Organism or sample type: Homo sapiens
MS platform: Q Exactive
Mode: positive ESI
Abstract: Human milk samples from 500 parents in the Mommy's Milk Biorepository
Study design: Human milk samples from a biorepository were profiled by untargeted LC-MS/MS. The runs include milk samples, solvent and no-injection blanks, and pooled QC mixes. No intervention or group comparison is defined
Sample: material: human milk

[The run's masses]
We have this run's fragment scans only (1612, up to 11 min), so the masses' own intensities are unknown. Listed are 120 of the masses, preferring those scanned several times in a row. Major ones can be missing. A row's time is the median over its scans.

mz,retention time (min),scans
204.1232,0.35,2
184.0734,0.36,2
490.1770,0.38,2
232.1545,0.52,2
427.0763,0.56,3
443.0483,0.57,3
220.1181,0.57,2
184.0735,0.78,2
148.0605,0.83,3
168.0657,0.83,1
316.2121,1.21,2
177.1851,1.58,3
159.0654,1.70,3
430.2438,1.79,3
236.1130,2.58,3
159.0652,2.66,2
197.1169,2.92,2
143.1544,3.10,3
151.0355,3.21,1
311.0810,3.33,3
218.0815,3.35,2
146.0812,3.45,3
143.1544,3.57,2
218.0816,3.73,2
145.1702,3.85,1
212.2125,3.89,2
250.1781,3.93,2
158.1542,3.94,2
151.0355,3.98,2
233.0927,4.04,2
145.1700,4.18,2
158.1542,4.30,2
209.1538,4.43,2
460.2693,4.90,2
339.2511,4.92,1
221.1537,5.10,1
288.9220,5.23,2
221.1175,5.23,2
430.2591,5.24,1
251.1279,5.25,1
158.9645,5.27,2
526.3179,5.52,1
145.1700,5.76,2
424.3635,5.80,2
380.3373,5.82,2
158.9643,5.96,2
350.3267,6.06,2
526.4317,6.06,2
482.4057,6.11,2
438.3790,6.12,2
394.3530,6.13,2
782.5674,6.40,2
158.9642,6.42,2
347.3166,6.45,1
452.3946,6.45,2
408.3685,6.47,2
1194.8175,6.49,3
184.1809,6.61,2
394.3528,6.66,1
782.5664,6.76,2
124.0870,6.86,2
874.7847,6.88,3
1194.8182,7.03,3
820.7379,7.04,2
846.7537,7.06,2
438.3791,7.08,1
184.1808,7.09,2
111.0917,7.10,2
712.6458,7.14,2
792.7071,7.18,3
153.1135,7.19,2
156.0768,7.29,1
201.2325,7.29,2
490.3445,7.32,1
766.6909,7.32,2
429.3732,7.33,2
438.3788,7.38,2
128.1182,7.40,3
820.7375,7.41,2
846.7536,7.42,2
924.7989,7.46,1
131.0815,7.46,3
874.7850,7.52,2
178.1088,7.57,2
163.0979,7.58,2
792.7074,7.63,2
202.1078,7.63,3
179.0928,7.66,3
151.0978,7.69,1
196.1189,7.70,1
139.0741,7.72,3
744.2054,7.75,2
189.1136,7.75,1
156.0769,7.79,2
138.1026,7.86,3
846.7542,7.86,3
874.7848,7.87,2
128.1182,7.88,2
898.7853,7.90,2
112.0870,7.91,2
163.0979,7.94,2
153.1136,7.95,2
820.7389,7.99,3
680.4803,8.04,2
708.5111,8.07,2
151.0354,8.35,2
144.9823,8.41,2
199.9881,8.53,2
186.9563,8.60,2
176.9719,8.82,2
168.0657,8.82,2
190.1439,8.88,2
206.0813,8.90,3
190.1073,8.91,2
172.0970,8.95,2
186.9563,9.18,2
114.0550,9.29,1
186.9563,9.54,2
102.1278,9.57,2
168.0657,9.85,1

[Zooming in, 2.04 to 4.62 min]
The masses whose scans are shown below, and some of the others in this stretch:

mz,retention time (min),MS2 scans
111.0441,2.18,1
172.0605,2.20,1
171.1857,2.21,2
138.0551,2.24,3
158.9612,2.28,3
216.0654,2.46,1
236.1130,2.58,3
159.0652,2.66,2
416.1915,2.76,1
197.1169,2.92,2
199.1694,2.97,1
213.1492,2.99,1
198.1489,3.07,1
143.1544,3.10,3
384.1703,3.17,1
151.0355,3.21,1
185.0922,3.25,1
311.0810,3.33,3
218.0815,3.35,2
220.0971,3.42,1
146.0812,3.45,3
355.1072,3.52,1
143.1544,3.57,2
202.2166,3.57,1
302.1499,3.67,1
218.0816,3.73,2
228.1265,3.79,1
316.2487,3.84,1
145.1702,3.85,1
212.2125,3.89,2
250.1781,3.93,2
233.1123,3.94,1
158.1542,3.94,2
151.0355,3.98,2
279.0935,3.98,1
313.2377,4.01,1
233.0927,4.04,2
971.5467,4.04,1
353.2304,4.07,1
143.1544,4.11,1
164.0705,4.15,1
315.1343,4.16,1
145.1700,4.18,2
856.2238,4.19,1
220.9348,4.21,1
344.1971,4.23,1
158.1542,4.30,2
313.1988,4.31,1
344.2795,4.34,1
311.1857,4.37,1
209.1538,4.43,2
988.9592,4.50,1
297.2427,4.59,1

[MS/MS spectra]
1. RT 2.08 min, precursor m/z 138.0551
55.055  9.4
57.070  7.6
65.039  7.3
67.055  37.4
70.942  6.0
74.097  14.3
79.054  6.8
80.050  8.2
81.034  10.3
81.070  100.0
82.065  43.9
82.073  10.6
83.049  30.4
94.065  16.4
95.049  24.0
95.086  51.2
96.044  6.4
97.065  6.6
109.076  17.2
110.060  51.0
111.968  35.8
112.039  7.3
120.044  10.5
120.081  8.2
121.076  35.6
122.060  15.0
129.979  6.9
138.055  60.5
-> Composition C7H8NO2+; not identified further.

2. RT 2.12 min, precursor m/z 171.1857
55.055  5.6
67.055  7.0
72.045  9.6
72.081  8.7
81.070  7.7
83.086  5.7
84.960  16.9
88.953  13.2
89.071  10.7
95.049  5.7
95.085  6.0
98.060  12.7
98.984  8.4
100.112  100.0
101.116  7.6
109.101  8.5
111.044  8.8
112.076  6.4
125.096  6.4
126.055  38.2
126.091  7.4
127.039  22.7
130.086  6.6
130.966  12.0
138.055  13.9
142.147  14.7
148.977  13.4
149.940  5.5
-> Likely formula C10H22N2 ([M+H]+, ion C10H23N2+). Much of the strong signal is not assigned to this ion.

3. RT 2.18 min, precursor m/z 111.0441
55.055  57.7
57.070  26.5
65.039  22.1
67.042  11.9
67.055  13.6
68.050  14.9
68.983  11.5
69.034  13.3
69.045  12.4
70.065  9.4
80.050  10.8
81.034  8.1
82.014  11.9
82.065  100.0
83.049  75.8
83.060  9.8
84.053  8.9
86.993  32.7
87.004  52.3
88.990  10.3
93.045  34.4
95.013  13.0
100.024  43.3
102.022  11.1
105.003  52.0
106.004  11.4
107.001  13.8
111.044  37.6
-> Likely formula C6H6O2 ([M+H]+, ion C6H7O2+).

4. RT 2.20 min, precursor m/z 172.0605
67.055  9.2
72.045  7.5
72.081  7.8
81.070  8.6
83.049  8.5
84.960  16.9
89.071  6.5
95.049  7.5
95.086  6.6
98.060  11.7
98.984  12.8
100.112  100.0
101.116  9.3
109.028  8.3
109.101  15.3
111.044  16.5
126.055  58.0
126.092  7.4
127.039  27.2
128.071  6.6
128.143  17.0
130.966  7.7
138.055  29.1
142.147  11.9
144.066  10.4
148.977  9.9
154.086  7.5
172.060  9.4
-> Composition C7H10NO4+; not identified further. This scan alone may not settle the call.

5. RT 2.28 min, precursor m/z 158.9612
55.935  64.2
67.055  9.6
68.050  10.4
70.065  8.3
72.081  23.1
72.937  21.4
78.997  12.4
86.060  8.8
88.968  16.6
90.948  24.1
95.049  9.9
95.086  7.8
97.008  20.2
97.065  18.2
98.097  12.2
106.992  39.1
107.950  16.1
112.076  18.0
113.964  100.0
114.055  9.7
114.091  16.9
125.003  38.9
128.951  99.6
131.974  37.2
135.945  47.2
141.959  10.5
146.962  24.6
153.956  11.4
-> Likely inorganic or metal-containing ion. Confidence 0.80.

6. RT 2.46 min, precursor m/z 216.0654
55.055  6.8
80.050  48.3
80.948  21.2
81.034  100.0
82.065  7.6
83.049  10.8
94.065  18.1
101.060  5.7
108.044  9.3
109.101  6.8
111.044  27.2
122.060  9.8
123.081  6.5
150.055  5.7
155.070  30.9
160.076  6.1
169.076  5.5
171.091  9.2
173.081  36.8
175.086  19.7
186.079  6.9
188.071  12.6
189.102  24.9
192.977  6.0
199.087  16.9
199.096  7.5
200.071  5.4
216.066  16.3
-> Ion formula probably C12H10NO3+. This ion alone may not settle the call. Confidence 0.86.
Peaks:
- m/z 80.050 C5H6N+
- m/z 81.034 C5H5O+
- m/z 108.044 C6H6NO+
- m/z 111.044 C6H7O2+
- m/z 150.055 C8H8NO2+ loss of C4H2O
- m/z 160.076 C10H10NO+ loss of C2O2
- m/z 188.071 C11H10NO2+ loss of CO
- m/z 216.066 C12H10NO3+ (precursor)

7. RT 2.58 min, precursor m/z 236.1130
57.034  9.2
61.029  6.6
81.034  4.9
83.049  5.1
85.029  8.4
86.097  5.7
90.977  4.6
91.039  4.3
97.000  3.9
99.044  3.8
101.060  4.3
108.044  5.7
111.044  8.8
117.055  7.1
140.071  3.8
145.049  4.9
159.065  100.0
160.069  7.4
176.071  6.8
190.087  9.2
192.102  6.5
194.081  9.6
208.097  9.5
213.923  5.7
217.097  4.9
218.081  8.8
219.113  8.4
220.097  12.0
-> Composition C9H18NO6+; not identified further. Confidence 0.99.
Peaks:
- m/z 57.034 C3H5O+
- m/z 61.029 C2H5O2+
- m/z 81.034 C5H5O+
- m/z 83.049 C5H7O+
- m/z 85.029 C4H5O2+
- m/z 86.097 C5H12N+
- m/z 91.039 C3H7O3+
- m/z 101.060 C5H9O2+
- m/z 108.044 C6H6NO+
- m/z 111.044 C6H7O2+
- m/z 117.055 C5H9O3+
- m/z 145.049 C6H9O4+ loss of C3H9NO2
- m/z 159.065 C7H11O4+ loss of C2H7NO2
Candidates for C9H14O6 [M+NH4]+, with the chance of each:
- 0.22 triacetin, CC(=O)OCC(COC(C)=O)OC(C)=O
- 0.78 something else

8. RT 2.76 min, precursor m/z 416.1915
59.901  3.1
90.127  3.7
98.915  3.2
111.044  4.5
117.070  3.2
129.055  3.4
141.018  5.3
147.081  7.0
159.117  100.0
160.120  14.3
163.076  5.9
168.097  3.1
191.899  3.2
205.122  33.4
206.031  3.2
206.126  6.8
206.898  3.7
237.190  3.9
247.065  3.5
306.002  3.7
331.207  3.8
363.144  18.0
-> Likely formula C19H26O9 ([M+NH4]+, ion C19H30NO9+). Confidence 0.95.
Peaks:
- m/z 111.044 C6H7O2+
- m/z 141.018 C6H5O4+
- m/z 147.081 C10H11O+
- m/z 159.117 C12H15+
- m/z 163.076 C10H11O2+
- m/z 205.122 C13H17O2+
- m/z 363.144 C19H23O7+ loss of 2 H2O + NH3

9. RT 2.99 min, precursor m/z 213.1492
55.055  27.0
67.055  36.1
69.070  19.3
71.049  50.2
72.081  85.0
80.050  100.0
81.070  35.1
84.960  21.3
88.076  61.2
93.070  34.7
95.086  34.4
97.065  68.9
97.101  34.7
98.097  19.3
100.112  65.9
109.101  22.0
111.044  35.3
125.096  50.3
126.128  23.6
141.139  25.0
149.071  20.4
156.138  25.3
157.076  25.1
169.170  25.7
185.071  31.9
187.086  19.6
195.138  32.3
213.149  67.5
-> Mass differences fit H2O to 195.138. Small ions: 125.096 C8H13O+, 111.044 C6H7O2+, 109.101 C8H13+, 97.101 C7H13+, 97.065 C6H9O+, 95.086 C7H11+, 93.070 C7H9+, 81.070 C6H9+, 71.049 C4H7O+, 69.070 C5H9+, 67.055 C5H7+, 55.055 C4H7+. No formula scored well. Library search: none.

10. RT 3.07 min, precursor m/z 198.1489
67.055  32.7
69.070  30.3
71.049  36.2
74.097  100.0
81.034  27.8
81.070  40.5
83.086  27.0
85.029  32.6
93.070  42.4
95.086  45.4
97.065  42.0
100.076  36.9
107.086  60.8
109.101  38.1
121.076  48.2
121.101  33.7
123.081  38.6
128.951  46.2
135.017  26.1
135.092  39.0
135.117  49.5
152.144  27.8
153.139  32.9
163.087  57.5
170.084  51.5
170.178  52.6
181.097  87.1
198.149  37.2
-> Composition C11H20NO2+; not identified further. Confidence 0.98.
Peaks:
- m/z 67.055 C5H7+
- m/z 69.070 C5H9+
- m/z 71.049 C4H7O+
- m/z 74.097 C4H12N+
- m/z 81.034 C5H5O+
- m/z 81.070 C6H9+
- m/z 83.086 C6H11+
- m/z 85.029 C4H5O2+
- m/z 93.070 C7H9+
- m/z 95.086 C7H11+
- m/z 97.065 C6H9O+
- m/z 100.076 C5H10NO+ loss of C6H10O
- m/z 107.086 C8H11+ loss of C3H9NO2
- m/z 109.101 C8H13+ loss of C3H7NO2
- m/z 121.101 C9H13+ loss of C2H7NO2
- m/z 123.081 C8H11O+ loss of C3H9NO
- m/z 135.117 C10H15+ loss of CH5NO2
- m/z 152.144 C10H18N+ loss of CH2O2
- m/z 198.149 C11H20NO2+ (precursor)

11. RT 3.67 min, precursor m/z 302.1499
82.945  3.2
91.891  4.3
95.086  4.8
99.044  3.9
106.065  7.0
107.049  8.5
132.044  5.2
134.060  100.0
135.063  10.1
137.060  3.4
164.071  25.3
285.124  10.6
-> Likely formula C16H16N2O3 ([M+NH4]+, ion C16H20N3O3+). Confidence 0.86.
Peaks:
- m/z 95.086 C7H11+
- m/z 106.065 C7H8N+
- m/z 107.049 C7H7O+
- m/z 132.044 C8H6NO+
- m/z 134.060 C8H8NO+
- m/z 164.071 C9H10NO2+
- m/z 285.124 C16H17N2O3+ loss of NH3
Candidates for C16H16N2O3 [M+NH4]+, with the chance of each:
- 0.19 COC(=O)Nc1ccc(Cc2ccc(NC=O)cc2)cc1 (in silico)
- 0.81 something else

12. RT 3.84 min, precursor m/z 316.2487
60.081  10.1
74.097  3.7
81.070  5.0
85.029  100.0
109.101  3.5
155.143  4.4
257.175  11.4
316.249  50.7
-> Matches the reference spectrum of CAR 10:0: C17H33NO4, ion [M+H]+. Branching and the place of the chain on the backbone are not determined. Belongs to acylcarnitine.
Peaks:
- m/z 60.081 C3H10N+
- m/z 81.070 C6H9+
- m/z 85.029 C4H5O2+
- m/z 155.143 C10H19O+
- m/z 257.175 C14H25O4+ loss of C3H9N
- m/z 316.249 C17H34NO4+ (precursor)

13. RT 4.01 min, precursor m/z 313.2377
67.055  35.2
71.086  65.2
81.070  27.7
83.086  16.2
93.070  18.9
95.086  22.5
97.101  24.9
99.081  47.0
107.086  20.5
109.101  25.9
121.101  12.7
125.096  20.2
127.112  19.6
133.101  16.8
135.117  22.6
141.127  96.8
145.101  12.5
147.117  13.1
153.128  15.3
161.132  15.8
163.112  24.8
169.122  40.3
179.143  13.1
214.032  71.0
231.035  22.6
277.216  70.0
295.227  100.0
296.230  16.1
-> Composition C18H33O4+; not identified further. Confidence 1.00.
Peaks:
- m/z 67.055 C5H7+
- m/z 71.086 C5H11+
- m/z 81.070 C6H9+
- m/z 83.086 C6H11+
- m/z 93.070 C7H9+
- m/z 95.086 C7H11+
- m/z 97.101 C7H13+
- m/z 99.081 C6H11O+
- m/z 107.086 C8H11+
- m/z 109.101 C8H13+
- m/z 121.101 C9H13+
- m/z 125.096 C8H13O+
- m/z 127.112 C8H15O+
- m/z 133.101 C10H13+
- m/z 135.117 C10H15+
- m/z 141.127 C9H17O+
- m/z 145.101 C11H13+
- m/z 147.117 C11H15+
- m/z 153.128 C10H17O+
- m/z 161.132 C12H17+
- m/z 163.112 C11H15O+
- m/z 169.122 C10H17O2+
- m/z 179.143 C12H19O+
- m/z 277.216 C18H29O2+ loss of 2 H2O
- m/z 295.227 C18H31O3+ loss of H2O

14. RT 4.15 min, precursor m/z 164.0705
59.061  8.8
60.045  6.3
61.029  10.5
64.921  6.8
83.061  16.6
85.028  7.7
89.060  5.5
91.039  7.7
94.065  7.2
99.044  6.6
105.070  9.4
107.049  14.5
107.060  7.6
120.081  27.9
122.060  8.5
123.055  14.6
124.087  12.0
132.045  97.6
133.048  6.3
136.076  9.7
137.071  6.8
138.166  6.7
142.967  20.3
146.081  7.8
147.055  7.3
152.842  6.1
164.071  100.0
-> Composition C9H10NO2+; not identified further. Confidence 0.94.
Peaks:
- m/z 60.045 C2H6NO+
- m/z 61.029 C2H5O2+
- m/z 85.028 C4H5O2+ loss of C5H5N
- m/z 94.065 C6H8N+ loss of C3H2O2
- m/z 99.044 C5H7O2+ loss of C4H3N
- m/z 105.070 C8H9+ loss of CHNO2
- m/z 107.049 C7H7O+ loss of C2H3NO
- m/z 120.081 C8H10N+ loss of CO2
- m/z 122.060 C7H8NO+ loss of C2H2O
- m/z 132.045 C8H6NO+ loss of CH4O
- m/z 136.076 C8H10NO+ loss of CO
- m/z 164.071 C9H10NO2+ (precursor)

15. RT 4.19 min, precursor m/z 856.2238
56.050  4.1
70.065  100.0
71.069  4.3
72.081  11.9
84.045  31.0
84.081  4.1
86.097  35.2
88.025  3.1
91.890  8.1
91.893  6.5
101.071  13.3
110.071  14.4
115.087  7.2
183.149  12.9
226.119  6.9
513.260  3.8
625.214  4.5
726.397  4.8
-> Small ions: 115.087 C5H11N2O+, 110.071 C5H8N3+, 101.071 C4H9N2O+, 86.097 C5H12N+, 84.045 C4H6NO+, 72.081 C4H10N+, 70.065 C4H8N+. Commonly read as 86.097 (leucine or isoleucine immonium), 84.045 (glutamate or glutamine fragment), 70.065 (proline immonium), though other structures fit. No formula scored well. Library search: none.

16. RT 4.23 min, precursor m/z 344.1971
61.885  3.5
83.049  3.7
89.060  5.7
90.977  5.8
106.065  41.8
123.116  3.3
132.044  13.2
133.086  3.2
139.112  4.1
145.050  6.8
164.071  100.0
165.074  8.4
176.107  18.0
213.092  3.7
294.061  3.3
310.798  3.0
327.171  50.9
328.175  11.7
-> Likely formula C19H22N2O3 ([M+NH4]+, ion C19H26N3O3+). Confidence 0.97. Class: Benzene and substituted derivatives.
Peaks:
- m/z 106.065 C7H8N+
- m/z 132.044 C8H6NO+
- m/z 139.112 C9H15O+
- m/z 164.071 C9H10NO2+
- m/z 176.107 C11H14NO+
- m/z 327.171 C19H23N2O3+ loss of NH3
Candidates for C19H22N2O3 [M+NH4]+, with the chance of each:
- 0.47 COC(=O)Nc1ccc(Cc2ccc(NC(=O)C(C)C)cc2)cc1
- 0.04 CCCC(=O)Nc1ccc(Cc2ccc(NC(=O)OC)cc2)cc1 (in silico)
- 0.49 something else

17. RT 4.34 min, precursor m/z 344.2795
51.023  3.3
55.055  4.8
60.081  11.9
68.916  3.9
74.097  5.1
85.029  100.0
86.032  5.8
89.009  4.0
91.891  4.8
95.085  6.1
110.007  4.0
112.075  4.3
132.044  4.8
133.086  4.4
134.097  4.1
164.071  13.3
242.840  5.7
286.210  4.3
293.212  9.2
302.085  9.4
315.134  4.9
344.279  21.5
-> Composition C19H38NO4+; not identified further. Confidence 0.98. Class: Fatty Acyls.
Peaks:
- m/z 55.055 C4H7+
- m/z 60.081 C3H10N+
- m/z 74.097 C4H12N+
- m/z 85.029 C4H5O2+
- m/z 95.085 C7H11+
- m/z 112.075 C6H10NO+
- m/z 134.097 C9H12N+
- m/z 344.279 C19H38NO4+ (precursor)

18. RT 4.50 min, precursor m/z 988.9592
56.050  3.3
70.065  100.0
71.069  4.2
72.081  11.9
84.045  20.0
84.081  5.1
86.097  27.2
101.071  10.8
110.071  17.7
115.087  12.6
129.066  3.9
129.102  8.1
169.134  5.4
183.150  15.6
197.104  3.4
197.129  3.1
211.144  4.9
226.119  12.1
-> Small ions: 169.134 C9H17N2O+, 129.102 C6H13N2O+, 115.087 C5H11N2O+, 110.071 C5H8N3+, 101.071 C4H9N2O+, 86.097 C5H12N+, 84.081 C5H10N+, 84.045 C4H6NO+, 72.081 C4H10N+, 70.065 C4H8N+. Commonly read as 110.071 (histidine immonium), 86.097 (leucine or isoleucine immonium), 84.045 (glutamate or glutamine fragment), though other structures fit. No formula scored well. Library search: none.

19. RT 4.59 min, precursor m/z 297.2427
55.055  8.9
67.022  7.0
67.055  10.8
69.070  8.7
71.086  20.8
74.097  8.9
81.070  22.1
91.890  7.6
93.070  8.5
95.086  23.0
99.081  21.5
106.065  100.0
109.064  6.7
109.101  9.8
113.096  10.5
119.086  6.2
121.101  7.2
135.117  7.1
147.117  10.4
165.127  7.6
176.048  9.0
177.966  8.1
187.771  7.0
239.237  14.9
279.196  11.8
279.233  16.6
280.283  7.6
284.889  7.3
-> Likely formula C18H32O3 ([M+H]+, ion C18H33O3+). Confidence 0.77. Class: Fatty Acyls.
Peaks:
- m/z 55.055 C4H7+
- m/z 67.055 C5H7+
- m/z 69.070 C5H9+
- m/z 71.086 C5H11+
- m/z 81.070 C6H9+
- m/z 93.070 C7H9+
- m/z 95.086 C7H11+
- m/z 99.081 C6H11O+
- m/z 109.064 C7H9O+
- m/z 109.101 C8H13+
- m/z 113.096 C7H13O+
- m/z 119.086 C9H11+
- m/z 121.101 C9H13+
- m/z 135.117 C10H15+
- m/z 147.117 C11H15+
- m/z 165.127 C11H17O+
- m/z 239.237 C16H31O+ loss of C2H2O2
- m/z 279.233 C18H31O2+ loss of H2O

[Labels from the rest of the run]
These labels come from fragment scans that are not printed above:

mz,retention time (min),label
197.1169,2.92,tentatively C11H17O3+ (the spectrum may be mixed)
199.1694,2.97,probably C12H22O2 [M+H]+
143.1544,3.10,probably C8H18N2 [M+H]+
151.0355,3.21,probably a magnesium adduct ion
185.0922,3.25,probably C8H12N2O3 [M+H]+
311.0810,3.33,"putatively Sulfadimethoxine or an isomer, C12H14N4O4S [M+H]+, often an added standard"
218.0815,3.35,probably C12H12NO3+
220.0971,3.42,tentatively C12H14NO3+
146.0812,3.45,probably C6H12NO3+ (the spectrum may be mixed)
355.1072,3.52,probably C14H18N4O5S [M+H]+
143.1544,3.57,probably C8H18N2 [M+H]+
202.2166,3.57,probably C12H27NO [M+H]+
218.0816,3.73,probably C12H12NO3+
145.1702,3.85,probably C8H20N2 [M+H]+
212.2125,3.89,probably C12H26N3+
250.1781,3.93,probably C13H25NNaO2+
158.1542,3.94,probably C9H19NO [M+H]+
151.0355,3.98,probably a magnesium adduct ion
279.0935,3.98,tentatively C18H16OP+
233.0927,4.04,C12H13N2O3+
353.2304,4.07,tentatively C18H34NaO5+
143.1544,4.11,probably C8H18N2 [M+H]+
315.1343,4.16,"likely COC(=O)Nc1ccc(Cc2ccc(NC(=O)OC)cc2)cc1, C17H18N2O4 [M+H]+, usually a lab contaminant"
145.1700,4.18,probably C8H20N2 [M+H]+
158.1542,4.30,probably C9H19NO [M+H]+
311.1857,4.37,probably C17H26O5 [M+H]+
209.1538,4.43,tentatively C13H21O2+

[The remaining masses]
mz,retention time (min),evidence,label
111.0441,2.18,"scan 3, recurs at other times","probably C6H6O2 [M+H]+ (perhaps background, or a peak's tail)"
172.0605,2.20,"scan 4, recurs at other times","probably C7H10NO4+ (perhaps background, or a peak's tail)"
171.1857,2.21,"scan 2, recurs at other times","probably C10H22N2 [M+H]+ (the spectrum may be mixed) (perhaps background, or a peak's tail)"
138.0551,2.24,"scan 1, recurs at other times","probably C7H8NO2+ (perhaps background, or a peak's tail)"
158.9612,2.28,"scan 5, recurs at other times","probably an inorganic or metal-containing ion (perhaps background, or a peak's tail)"
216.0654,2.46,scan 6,tentatively C12H10NO3+
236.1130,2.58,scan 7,C9H18NO6+
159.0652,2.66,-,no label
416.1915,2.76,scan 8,probably C19H26O9 [M+NH4]+
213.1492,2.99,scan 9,no label
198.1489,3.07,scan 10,C11H20NO2+
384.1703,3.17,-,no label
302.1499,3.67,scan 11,probably C16H16N2O3 [M+NH4]+
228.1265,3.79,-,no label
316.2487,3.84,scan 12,"putatively CAR 10:0, C17H33NO4 [M+H]+"
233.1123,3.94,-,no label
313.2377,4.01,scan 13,C18H33O4+
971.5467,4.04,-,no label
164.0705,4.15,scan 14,C9H10NO2+
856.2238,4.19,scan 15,no label
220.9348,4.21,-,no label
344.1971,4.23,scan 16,probably C19H22N2O3 [M+NH4]+
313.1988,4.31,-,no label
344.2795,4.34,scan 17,C19H38NO4+
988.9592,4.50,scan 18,no label
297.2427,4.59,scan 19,probably C18H32O3 [M+H]+